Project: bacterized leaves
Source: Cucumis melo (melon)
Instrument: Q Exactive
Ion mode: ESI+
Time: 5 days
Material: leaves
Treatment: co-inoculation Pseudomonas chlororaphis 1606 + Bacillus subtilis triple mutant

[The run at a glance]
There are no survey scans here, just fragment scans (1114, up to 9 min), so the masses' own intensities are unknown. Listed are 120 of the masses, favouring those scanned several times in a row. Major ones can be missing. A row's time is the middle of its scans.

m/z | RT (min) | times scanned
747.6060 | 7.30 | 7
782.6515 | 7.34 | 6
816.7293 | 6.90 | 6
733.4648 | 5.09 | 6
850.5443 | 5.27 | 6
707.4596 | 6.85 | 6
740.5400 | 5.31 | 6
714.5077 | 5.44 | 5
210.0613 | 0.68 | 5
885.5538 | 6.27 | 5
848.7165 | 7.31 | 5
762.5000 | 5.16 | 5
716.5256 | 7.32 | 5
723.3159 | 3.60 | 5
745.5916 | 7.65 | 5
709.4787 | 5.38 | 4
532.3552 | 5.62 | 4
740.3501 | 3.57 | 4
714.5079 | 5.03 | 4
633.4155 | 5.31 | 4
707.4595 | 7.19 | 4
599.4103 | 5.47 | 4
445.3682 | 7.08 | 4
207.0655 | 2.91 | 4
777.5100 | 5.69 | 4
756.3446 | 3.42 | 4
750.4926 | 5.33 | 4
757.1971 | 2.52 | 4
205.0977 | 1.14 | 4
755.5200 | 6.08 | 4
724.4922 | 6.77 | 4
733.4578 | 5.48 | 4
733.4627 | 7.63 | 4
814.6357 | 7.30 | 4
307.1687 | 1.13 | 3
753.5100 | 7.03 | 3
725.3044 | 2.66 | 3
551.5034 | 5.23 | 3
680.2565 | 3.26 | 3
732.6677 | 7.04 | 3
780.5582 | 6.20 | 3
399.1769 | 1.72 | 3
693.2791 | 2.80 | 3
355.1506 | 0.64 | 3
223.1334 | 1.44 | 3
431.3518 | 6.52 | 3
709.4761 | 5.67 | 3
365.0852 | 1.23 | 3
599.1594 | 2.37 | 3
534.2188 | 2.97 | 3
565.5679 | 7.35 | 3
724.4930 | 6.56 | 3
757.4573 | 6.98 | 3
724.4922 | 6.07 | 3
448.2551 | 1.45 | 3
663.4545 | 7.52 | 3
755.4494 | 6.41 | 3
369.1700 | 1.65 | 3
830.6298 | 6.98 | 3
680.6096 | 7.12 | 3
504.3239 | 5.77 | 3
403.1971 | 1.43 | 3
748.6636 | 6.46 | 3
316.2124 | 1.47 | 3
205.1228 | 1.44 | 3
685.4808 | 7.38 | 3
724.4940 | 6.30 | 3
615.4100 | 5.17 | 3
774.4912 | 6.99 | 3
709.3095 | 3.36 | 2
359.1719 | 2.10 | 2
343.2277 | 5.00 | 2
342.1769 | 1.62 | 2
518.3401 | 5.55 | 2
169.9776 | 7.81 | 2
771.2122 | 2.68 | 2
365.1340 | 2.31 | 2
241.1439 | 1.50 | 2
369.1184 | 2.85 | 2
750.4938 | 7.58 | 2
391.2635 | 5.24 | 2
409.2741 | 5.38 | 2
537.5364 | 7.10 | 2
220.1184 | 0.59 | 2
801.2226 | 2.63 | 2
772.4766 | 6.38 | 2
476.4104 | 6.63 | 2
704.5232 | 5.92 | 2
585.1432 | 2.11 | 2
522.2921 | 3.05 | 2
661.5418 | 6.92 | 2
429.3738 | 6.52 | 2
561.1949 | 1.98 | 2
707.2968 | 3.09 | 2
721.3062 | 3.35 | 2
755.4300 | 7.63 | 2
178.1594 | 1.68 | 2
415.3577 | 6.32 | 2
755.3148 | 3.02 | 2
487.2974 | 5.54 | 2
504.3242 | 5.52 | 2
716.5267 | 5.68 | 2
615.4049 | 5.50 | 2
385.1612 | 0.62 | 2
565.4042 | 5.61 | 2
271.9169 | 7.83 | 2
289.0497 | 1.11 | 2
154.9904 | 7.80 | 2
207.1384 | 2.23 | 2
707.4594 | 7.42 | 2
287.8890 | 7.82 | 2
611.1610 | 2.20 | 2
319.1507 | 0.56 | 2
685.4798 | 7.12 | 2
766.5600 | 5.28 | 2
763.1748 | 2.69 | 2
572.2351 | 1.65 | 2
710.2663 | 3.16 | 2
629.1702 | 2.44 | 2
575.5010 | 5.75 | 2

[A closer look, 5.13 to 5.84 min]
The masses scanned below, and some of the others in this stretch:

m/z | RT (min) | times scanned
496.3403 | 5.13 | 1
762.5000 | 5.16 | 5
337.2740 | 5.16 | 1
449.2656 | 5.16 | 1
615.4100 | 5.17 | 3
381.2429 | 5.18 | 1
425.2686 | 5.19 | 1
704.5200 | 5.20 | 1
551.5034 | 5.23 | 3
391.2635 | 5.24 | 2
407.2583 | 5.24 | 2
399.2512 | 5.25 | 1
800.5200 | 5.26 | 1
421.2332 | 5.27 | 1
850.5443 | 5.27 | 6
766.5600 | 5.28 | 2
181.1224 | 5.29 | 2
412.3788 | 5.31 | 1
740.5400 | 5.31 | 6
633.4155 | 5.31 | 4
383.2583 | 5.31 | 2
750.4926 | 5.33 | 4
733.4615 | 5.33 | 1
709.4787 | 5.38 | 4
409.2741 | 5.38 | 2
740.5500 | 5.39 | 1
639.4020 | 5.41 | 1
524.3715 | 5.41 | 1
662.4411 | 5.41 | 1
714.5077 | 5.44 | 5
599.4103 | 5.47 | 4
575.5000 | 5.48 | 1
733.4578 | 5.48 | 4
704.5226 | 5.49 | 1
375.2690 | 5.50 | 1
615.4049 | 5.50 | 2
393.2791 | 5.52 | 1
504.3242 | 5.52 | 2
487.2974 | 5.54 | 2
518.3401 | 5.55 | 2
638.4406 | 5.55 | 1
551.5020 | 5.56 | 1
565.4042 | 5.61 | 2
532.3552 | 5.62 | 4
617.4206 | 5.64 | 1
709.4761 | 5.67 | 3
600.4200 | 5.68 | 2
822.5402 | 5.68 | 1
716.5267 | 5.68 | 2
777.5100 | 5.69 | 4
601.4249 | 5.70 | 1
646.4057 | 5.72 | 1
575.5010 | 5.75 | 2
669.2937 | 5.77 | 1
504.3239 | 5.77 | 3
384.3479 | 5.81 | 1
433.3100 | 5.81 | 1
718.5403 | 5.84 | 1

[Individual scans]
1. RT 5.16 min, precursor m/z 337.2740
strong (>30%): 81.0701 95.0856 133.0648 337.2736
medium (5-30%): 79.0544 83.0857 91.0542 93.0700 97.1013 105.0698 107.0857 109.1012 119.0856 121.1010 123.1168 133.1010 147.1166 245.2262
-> Composition C21H37O3+; not identified further. May be an in-source fragment. Confidence 1.00.
Peak assignments:
79.0544: C6H7+
81.0701: C6H9+
83.0857: C6H11+
91.0542: C7H7+
93.0700: C7H9+
95.0856: C7H11+
97.1013: C7H13+
105.0698: C8H9+
107.0857: C8H11+
109.1012: C8H13+
119.0856: C9H11+
121.1010: C9H13+
123.1168: C9H15+
133.0648: C9H9O+
133.1010: C10H13+
147.1166: C11H15+
245.2262: C18H29+ (C3H8O3 lost)
337.2736: C21H37O3+ (precursor)

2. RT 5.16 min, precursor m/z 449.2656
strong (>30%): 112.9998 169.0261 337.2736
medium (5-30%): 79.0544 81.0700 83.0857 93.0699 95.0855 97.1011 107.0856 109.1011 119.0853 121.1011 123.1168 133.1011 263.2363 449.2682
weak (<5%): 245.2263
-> Ion C22H42O7P+, likely [M+H]+ of C22H41O7P; structure open. Confidence 0.97.
Peak assignments:
79.0544: C6H7+
81.0700: C6H9+
83.0857: C6H11+
93.0699: C7H9+
95.0855: C7H11+
97.1011: C7H13+
107.0856: C8H11+
109.1011: C8H13+
112.9998: CH6O4P+
119.0853: C9H11+
121.1011: C9H13+
123.1168: C9H15+
133.1011: C10H13+
169.0261: C4H10O5P+
245.2263: C18H29+
263.2363: C18H31O+
337.2736: C21H37O3+
449.2682: C22H42O7P+ (precursor)
Candidates for C22H41O7P [M+H]+, with the chance of each:
44% CCCCCC=CCC=CCCCCCCCC(=O)OCC(O)COP(=O)(O)OC
5% CCCCCC=CCC=CCCCCCCCC(=O)OC(CO)COP(=O)(O)OC (in silico)
51% not listed

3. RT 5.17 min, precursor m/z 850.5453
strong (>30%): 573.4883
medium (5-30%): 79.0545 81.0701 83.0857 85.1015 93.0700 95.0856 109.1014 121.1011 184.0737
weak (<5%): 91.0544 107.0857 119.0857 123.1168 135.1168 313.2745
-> [M+NH4]+ of PI 34:3, C43H77O13P (rule-based lipid annotation).
Peak assignments:
79.0545: C6H7+
81.0701: C6H9+
83.0857: C6H11+
85.1015: C6H13+
91.0544: C7H7+
93.0700: C7H9+
95.0856: C7H11+
107.0857: C8H11+
109.1014: C8H13+
121.1011: C9H13+
135.1168: C10H15+
573.4883: C37H65O4+

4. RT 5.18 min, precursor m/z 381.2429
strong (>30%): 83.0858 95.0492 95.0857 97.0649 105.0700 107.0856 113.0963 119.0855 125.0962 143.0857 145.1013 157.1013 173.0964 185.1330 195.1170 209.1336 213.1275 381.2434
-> Composition C25H33O3+; not identified further. Confidence 0.98.
Peak assignments:
83.0858: C6H11+
95.0492: C6H7O+
95.0857: C7H11+
97.0649: C6H9O+
105.0700: C8H9+
107.0856: C8H11+
113.0963: C7H13O+
119.0855: C9H11+
125.0962: C8H13O+
143.0857: C11H11+
145.1013: C11H13+
157.1013: C12H13+
173.0964: C12H13O+
185.1330: C14H17+
195.1170: C15H15+
209.1336: C16H17+
213.1275: C15H17O+
381.2434: C25H33O3+ (precursor)

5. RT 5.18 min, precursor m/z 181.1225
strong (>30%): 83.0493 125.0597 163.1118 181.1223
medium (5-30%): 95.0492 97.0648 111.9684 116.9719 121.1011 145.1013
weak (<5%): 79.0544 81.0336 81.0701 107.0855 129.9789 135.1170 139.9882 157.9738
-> Composition C11H17O2+; not identified further. Confidence 1.00.
Peak assignments:
83.0493: C5H7O+ (C6H10O lost)
95.0492: C6H7O+ (C5H10O lost)
97.0648: C6H9O+ (C5H8O lost)
121.1011: C9H13+ (C2H4O2 lost)
125.0597: C7H9O2+ (C4H8 lost)
145.1013: C11H13+ (2 H2O lost)
163.1118: C11H15O+ (H2O lost)
181.1223: C11H17O2+ (precursor)

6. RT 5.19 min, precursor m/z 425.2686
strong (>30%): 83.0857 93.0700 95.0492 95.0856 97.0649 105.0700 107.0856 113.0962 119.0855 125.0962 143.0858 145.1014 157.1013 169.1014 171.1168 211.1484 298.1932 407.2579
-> Composition C27H37O4+; not identified further. Confidence 0.94.
Peak assignments:
83.0857: C6H11+
93.0700: C7H9+
95.0492: C6H7O+
95.0856: C7H11+
97.0649: C6H9O+
105.0700: C8H9+
107.0856: C8H11+
113.0962: C7H13O+
119.0855: C9H11+
125.0962: C8H13O+
143.0858: C11H11+
145.1014: C11H13+
157.1013: C12H13+
169.1014: C13H13+
171.1168: C13H15+
211.1484: C16H19+
298.1932: C20H26O2+•
407.2579: C27H35O3+ (H2O lost)

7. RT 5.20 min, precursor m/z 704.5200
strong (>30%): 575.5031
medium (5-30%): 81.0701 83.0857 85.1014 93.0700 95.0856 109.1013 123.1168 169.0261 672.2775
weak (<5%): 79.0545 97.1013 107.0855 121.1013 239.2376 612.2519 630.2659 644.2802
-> Composition C38H75NO8P+; not identified further. Confidence 1.00.
Peak assignments:
79.0545: C6H7+
81.0701: C6H9+
83.0857: C6H11+
85.1014: C6H13+
93.0700: C7H9+
95.0856: C7H11+
97.1013: C7H13+
109.1013: C8H13+
123.1168: C9H15+
169.0261: C4H10O5P+
575.5031: C37H67O4+

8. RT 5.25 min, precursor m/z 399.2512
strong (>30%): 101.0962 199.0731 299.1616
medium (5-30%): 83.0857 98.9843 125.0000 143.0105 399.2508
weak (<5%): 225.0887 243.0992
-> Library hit: Tri(butoxyethyl)phosphate; C18H39O7P; [M+H]+; CCCCOCCOP(=O)(OCCOCCCC)OCCOCCCC. A positional isomer or stereoisomer could give the same spectrum.
Peak assignments:
83.0857: C6H11+
98.9843: H4O4P+
101.0962: C6H13O+ (*CCOCCCC)
125.0000: C2H6O4P+
143.0105: C2H8O5P+
199.0731: C6H16O5P+
225.0887: C8H18O5P+
243.0992: C8H20O6P+
299.1616: C12H28O6P+ (*OP(=O)(OCCOCCCC)OCCOCCCC)
399.2508: C18H40O7P+ (precursor)

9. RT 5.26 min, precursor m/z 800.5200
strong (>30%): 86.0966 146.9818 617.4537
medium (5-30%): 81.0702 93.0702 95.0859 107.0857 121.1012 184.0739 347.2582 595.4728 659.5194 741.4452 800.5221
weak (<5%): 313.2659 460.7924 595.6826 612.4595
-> Ion C44H76NNaO8P+, likely [M+Na]+ of C44H76NO8P; structure open. Confidence 0.94.
Peak assignments:
81.0702: C6H9+
86.0966: C5H12N+
93.0702: C7H9+
95.0859: C7H11+
107.0857: C8H11+
121.1012: C9H13+
146.9818: C2H5NaO4P+
347.2582: C22H35O3+
659.5194: C41H72O4P+
741.4452: C41H67NaO8P+ (C3H9N lost)
800.5221: C44H76NNaO8P+ (precursor)

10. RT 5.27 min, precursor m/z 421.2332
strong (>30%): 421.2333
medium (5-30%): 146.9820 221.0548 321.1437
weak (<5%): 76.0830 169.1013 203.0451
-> Elutes with scan 8, and together they fit one molecule, C18H39O7P, as [M+H]+ there and [M+Na]+ here. The ion is then C18H39NaO7P+.
Peak assignments:
146.9820: C2H5NaO4P+
169.1013: C13H13+
203.0451: C6H13NaO4P+
221.0548: C6H15NaO5P+
321.1437: C12H27NaO6P+
421.2333: C18H39NaO7P+ (precursor)
Candidates for C18H39O7P [M+Na]+, with the chance of each:
17% Tri(butoxyethyl)phosphate, CCCCOCCOP(=O)(OCCOCCCC)OCCOCCCC
83% not listed

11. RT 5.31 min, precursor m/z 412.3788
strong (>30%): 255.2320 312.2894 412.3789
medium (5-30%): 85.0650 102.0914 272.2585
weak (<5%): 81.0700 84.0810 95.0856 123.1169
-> Ion C25H50NO3+, likely [M+H]+ of C25H49NO3; structure open. Confidence 0.90.
Peak assignments:
84.0810: C5H10N+
85.0650: C5H9O+
102.0914: C5H12NO+
123.1169: C9H15+
255.2320: C16H31O2+
272.2585: C16H34NO2+
312.2894: C19H38NO2+
412.3789: C25H50NO3+ (precursor)
Candidates for C25H49NO3 [M+H]+, with the chance of each:
18% CCCCCCCCCCCCCC(=O)OCCN1C(C)(C)CC(O)CC1(C)C (in silico)
82% not listed

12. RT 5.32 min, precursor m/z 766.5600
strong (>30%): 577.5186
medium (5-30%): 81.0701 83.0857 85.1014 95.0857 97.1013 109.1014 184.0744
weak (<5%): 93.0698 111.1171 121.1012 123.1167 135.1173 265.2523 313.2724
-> Level 3: PG 34:1 | C40H77O10P | [M+NH4]+.
Peak assignments:
81.0701: C6H9+
83.0857: C6H11+
85.1014: C6H13+
93.0698: C7H9+
95.0857: C7H11+
97.1013: C7H13+
109.1014: C8H13+
577.5186: C37H69O4+

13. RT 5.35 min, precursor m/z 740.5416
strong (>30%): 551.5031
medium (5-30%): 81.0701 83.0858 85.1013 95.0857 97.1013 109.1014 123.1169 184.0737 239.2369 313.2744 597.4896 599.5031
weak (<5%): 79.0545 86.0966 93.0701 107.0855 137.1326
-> PG 32:0, C38H75O10P, [M+NH4]+; phosphatidylglycerol (or its isomer BMP) by its class-specific fragments.
Peak assignments:
81.0701: C6H9+
83.0858: C6H11+
85.1013: C6H13+
95.0857: C7H11+
97.1013: C7H13+
109.1014: C8H13+
123.1169: C9H15+
239.2369: C16H31O+
313.2744: C19H37O3+
551.5031: C35H67O4+

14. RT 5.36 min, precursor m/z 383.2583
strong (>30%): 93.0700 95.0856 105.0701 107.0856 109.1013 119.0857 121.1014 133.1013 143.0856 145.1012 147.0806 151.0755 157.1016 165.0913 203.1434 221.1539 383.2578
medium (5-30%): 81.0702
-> Composition C25H35O3+; not identified further. Confidence 1.00.
Peak assignments:
81.0702: C6H9+
93.0700: C7H9+
95.0856: C7H11+
105.0701: C8H9+
107.0856: C8H11+
109.1013: C8H13+
119.0857: C9H11+
121.1014: C9H13+
133.1013: C10H13+
143.0856: C11H11+
145.1012: C11H13+
147.0806: C10H11O+
151.0755: C9H11O2+
157.1016: C12H13+
165.0913: C10H13O2+
203.1434: C14H19O+
221.1539: C14H21O2+
383.2578: C25H35O3+ (precursor)

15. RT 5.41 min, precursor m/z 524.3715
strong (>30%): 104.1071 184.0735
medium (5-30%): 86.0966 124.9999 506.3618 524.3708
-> lysophosphatidylcholine; LPC 18:0; C26H54NO7P; [M+H]+. The spectrum gives chain length, not branching or attachment site.
Peak assignments:
86.0966: C5H12N+
104.1071: C5H14NO+
124.9999: C2H6O4P+
184.0735: C5H15NO4P+
506.3618: C26H53NO6P+ (H2O lost)
524.3708: C26H55NO7P+ (precursor)

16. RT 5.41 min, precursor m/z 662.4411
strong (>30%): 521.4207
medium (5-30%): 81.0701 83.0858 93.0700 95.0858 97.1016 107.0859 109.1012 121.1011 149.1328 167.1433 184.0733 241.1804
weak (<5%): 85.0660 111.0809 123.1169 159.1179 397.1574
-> Composition C34H65NO9P+; not identified further. Confidence 0.97.
Peak assignments:
81.0701: C6H9+
83.0858: C6H11+
93.0700: C7H9+
95.0858: C7H11+
97.1016: C7H13+
107.0859: C8H11+
109.1012: C8H13+
111.0809: C7H11O+
121.1011: C9H13+
149.1328: C11H17+
159.1179: C12H15+
167.1433: C11H19O+
184.0733: C5H15NO4P+
241.1804: C14H25O3+
521.4207: C32H57O5+

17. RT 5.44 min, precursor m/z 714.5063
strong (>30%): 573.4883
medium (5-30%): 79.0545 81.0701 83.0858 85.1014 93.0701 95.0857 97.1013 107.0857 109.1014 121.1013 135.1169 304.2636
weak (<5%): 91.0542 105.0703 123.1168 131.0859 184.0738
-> Lipid: PE 34:3 (C39H72NO8P, [M+H]+).
Peak assignments:
79.0545: C6H7+
81.0701: C6H9+
83.0858: C6H11+
85.1014: C6H13+
91.0542: C7H7+
93.0701: C7H9+
95.0857: C7H11+
97.1013: C7H13+
105.0703: C8H9+
107.0857: C8H11+
109.1014: C8H13+
121.1013: C9H13+
123.1168: C9H15+
135.1169: C10H15+
304.2636: C20H34NO+
573.4883: C37H65O4+

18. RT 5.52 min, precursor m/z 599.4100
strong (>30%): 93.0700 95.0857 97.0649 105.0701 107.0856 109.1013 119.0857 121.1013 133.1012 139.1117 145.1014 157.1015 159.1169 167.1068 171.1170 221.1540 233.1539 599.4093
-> Composition C40H55O4+; not identified further. Confidence 0.91.
Peak assignments:
93.0700: C7H9+
95.0857: C7H11+
97.0649: C6H9O+
105.0701: C8H9+
107.0856: C8H11+
109.1013: C8H13+
119.0857: C9H11+
121.1013: C9H13+
133.1012: C10H13+
139.1117: C9H15O+
145.1014: C11H13+
157.1015: C12H13+
159.1169: C12H15+
167.1068: C10H15O2+
171.1170: C13H15+
221.1540: C14H21O2+
233.1539: C15H21O2+
599.4093: C40H55O4+ (precursor)

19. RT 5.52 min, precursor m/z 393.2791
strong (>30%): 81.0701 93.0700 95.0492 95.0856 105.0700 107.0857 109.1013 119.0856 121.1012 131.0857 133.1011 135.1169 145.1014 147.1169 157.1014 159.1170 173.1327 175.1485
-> Ion C27H37O2+, likely [M+H]+ of C27H36O2; structure open. Confidence 0.75. Class: Prenol lipids.
Peak assignments:
81.0701: C6H9+
93.0700: C7H9+
95.0492: C6H7O+
95.0856: C7H11+
105.0700: C8H9+
107.0857: C8H11+
109.1013: C8H13+
119.0856: C9H11+
121.1012: C9H13+
131.0857: C10H11+
133.1011: C10H13+
135.1169: C10H15+
145.1014: C11H13+
147.1169: C11H15+
157.1014: C12H13+
159.1170: C12H15+
173.1327: C13H17+
175.1485: C13H19+
Candidates for C27H36O2 [M+H]+, with the chance of each:
37% 3-hydroxy-10'-apo-alpha-carotenal, CC(C=CC=O)=CC=CC=C(C)C=CC=C(C)C=CC1C(C)=CC(O)CC1(C)C
63% not listed

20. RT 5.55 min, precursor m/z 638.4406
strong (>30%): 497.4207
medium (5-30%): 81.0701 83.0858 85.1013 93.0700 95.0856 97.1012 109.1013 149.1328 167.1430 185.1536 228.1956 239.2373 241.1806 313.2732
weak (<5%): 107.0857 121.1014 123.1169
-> Composition C32H65NO9P+; not identified further. Confidence 1.00. Class: Glycerophospholipids.
Peak assignments:
81.0701: C6H9+
83.0858: C6H11+
85.1013: C6H13+
93.0700: C7H9+
95.0856: C7H11+
97.1012: C7H13+
109.1013: C8H13+
149.1328: C11H17+
167.1430: C11H19O+
185.1536: C11H21O2+
228.1956: C13H26NO2+
239.2373: C16H31O+
241.1806: C14H25O3+
313.2732: C19H37O3+
497.4207: C30H57O5+

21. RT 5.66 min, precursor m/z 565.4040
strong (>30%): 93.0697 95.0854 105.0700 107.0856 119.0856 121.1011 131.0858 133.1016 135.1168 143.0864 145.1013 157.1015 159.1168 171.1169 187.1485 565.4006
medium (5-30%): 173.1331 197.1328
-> Level 3: C40H52O2 | [M+H]+ | Alloxanthin or isomer | CC(C#CC1=C(C)CC(O)CC1(C)C)=CC=CC(C)=CC=CC=C(C)C=CC=C(C)C#CC1=C(C)CC(O)CC1(C)C.
Peak assignments:
105.0700: C8H9+
107.0856: C8H11+
119.0856: C9H11+
121.1011: C9H13+
131.0858: C10H11+
133.1016: C10H13+
143.0864: C11H11+
145.1013: C11H13+
157.1015: C12H13+
159.1168: C12H15+
171.1169: C13H15+
173.1331: C13H17+
187.1485: C14H19+
197.1328: C15H17+
565.4006: C40H53O2+ (precursor)

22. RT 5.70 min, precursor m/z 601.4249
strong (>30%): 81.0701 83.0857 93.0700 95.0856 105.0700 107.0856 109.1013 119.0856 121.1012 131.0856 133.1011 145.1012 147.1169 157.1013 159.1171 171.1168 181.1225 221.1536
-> Composition C40H57O4+; not identified further. Confidence 1.00.
Peak assignments:
81.0701: C6H9+
83.0857: C6H11+
93.0700: C7H9+
95.0856: C7H11+
105.0700: C8H9+
107.0856: C8H11+
109.1013: C8H13+
119.0856: C9H11+
121.1012: C9H13+
131.0856: C10H11+
133.1011: C10H13+
145.1012: C11H13+
147.1169: C11H15+
157.1013: C12H13+
159.1171: C12H15+
171.1168: C13H15+
181.1225: C11H17O2+
221.1536: C14H21O2+

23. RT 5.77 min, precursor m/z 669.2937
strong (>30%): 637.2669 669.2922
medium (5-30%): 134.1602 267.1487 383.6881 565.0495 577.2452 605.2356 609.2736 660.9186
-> Ion C37H41N4O8+, likely [M+H]+ of C37H40N4O8; structure open. Confidence 0.96.
Peak assignments:
267.1487: C17H19N2O+
577.2452: C34H33N4O5+ (C3H8O3 lost)
609.2736: C35H37N4O6+ (C2H4O2 lost)
637.2669: C36H37N4O7+ (CH4O lost)
669.2922: C37H41N4O8+ (precursor)

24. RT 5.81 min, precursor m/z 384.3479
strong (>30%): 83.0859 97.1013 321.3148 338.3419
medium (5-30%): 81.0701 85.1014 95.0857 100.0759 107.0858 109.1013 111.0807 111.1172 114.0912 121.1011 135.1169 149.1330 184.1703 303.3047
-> Ion C23H46NO3+, likely [M+H]+ of C23H45NO3; structure open. Confidence 0.97.
Peak assignments:
81.0701: C6H9+
83.0859: C6H11+
85.1014: C6H13+
95.0857: C7H11+
97.1013: C7H13+
100.0759: C5H10NO+
107.0858: C8H11+
109.1013: C8H13+
111.0807: C7H11O+
111.1172: C8H15+
114.0912: C6H12NO+
121.1011: C9H13+
135.1169: C10H15+
149.1330: C11H17+
184.1703: C11H22NO+
303.3047: C22H39+
321.3148: C22H41O+ (CH5NO2 lost)
338.3419: C22H44NO+ (CH2O2 lost)
Candidates for C23H45NO3 [M+H]+, with the chance of each:
14% 23-amino-23-oxotricosanoic acid, NC(=O)CCCCCCCCCCCCCCCCCCCCCC(=O)O
86% not listed

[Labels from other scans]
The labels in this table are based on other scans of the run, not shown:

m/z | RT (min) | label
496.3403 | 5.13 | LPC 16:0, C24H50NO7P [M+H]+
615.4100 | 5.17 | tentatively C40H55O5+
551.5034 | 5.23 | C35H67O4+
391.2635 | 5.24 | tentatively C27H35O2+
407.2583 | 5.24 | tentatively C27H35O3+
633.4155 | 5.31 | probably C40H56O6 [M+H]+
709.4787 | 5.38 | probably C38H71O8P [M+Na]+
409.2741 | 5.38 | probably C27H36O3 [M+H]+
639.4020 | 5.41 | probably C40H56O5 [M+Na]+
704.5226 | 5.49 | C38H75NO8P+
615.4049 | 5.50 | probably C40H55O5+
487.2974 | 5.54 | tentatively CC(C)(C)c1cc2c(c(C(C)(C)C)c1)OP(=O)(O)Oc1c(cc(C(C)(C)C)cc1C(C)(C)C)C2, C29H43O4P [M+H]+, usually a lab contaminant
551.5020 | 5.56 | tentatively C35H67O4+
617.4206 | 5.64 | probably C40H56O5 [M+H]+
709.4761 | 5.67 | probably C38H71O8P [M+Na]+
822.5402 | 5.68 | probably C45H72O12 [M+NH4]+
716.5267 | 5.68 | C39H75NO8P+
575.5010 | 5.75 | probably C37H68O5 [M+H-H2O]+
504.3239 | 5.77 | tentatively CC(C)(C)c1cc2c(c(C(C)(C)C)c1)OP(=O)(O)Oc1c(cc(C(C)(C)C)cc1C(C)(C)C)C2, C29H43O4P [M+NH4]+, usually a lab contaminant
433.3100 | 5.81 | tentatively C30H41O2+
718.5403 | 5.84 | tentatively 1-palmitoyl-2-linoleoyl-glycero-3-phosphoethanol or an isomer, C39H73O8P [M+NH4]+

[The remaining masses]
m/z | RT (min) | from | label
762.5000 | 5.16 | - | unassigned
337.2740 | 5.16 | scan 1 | C21H37O3+
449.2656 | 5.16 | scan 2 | probably C22H41O7P [M+H]+
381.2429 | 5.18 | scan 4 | C25H33O3+
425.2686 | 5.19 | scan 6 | C27H37O4+
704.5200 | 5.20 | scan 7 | C38H75NO8P+
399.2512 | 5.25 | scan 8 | putatively Tri(butoxyethyl)phosphate, C18H39O7P [M+H]+, usually a lab contaminant
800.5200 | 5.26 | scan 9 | probably C44H76NO8P [M+Na]+
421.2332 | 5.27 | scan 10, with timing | probably [M+Na]+ of the molecule that gives 399.2512 (putatively Tri(butoxyethyl)phosphate), usually a lab contaminant
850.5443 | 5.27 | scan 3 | PI 34:3, C43H77O13P [M+NH4]+
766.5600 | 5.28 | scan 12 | PG 34:1 or its isomer BMP, C40H77O10P [M+NH4]+
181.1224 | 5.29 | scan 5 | C11H17O2+
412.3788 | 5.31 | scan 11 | probably C25H49NO3 [M+H]+
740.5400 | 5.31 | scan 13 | PG 32:0 or its isomer BMP, C38H75O10P [M+NH4]+
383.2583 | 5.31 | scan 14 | C25H35O3+
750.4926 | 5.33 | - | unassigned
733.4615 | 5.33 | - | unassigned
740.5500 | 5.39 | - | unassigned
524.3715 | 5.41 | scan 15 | LPC 18:0, C26H54NO7P [M+H]+
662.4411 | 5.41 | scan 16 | C34H65NO9P+
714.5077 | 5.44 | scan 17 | PE 34:3, C39H72NO8P [M+H]+
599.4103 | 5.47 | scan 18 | C40H55O4+
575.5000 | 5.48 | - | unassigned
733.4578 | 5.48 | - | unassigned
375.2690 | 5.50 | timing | probably [M+H-H2O]+ of the molecule that gives 393.2791 (C27H36O2)
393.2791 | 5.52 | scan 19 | probably C27H36O2 [M+H]+
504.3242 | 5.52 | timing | probably [M+NH4]+ of the molecule that gives 487.2974 (C29H43O4P), usually a lab contaminant
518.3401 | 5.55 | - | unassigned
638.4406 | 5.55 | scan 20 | C32H65NO9P+
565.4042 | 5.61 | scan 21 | tentatively Alloxanthin or an isomer, C40H52O2 [M+H]+
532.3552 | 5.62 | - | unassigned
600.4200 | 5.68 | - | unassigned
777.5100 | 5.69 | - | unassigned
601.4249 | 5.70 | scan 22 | C40H57O4+
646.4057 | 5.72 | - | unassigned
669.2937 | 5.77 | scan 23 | probably C37H40N4O8 [M+H]+
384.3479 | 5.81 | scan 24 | probably C23H45NO3 [M+H]+

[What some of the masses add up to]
- At 5.25 min, 2 masses probably come from one molecule, putatively Tri(butoxyethyl)phosphate (C18H39O7P), usually a lab contaminant: 399.2512 [M+H]+ and 421.2332 [M+Na]+.
- At 5.52 min, 2 masses probably come from one molecule, C27H36O2: 393.2791 [M+H]+ and 375.2690 [M+H-H2O]+.
- At 5.54 min, 2 masses probably come from one molecule, tentatively CC(C)(C)c1cc2c(c(C(C)(C)C)c1)OP(=O)(O)Oc1c(cc(C(C)(C)C)cc1C(C)(C)C)C2 (C29H43O4P), usually a lab contaminant: 487.2974 [M+H]+ and 504.3242 [M+NH4]+.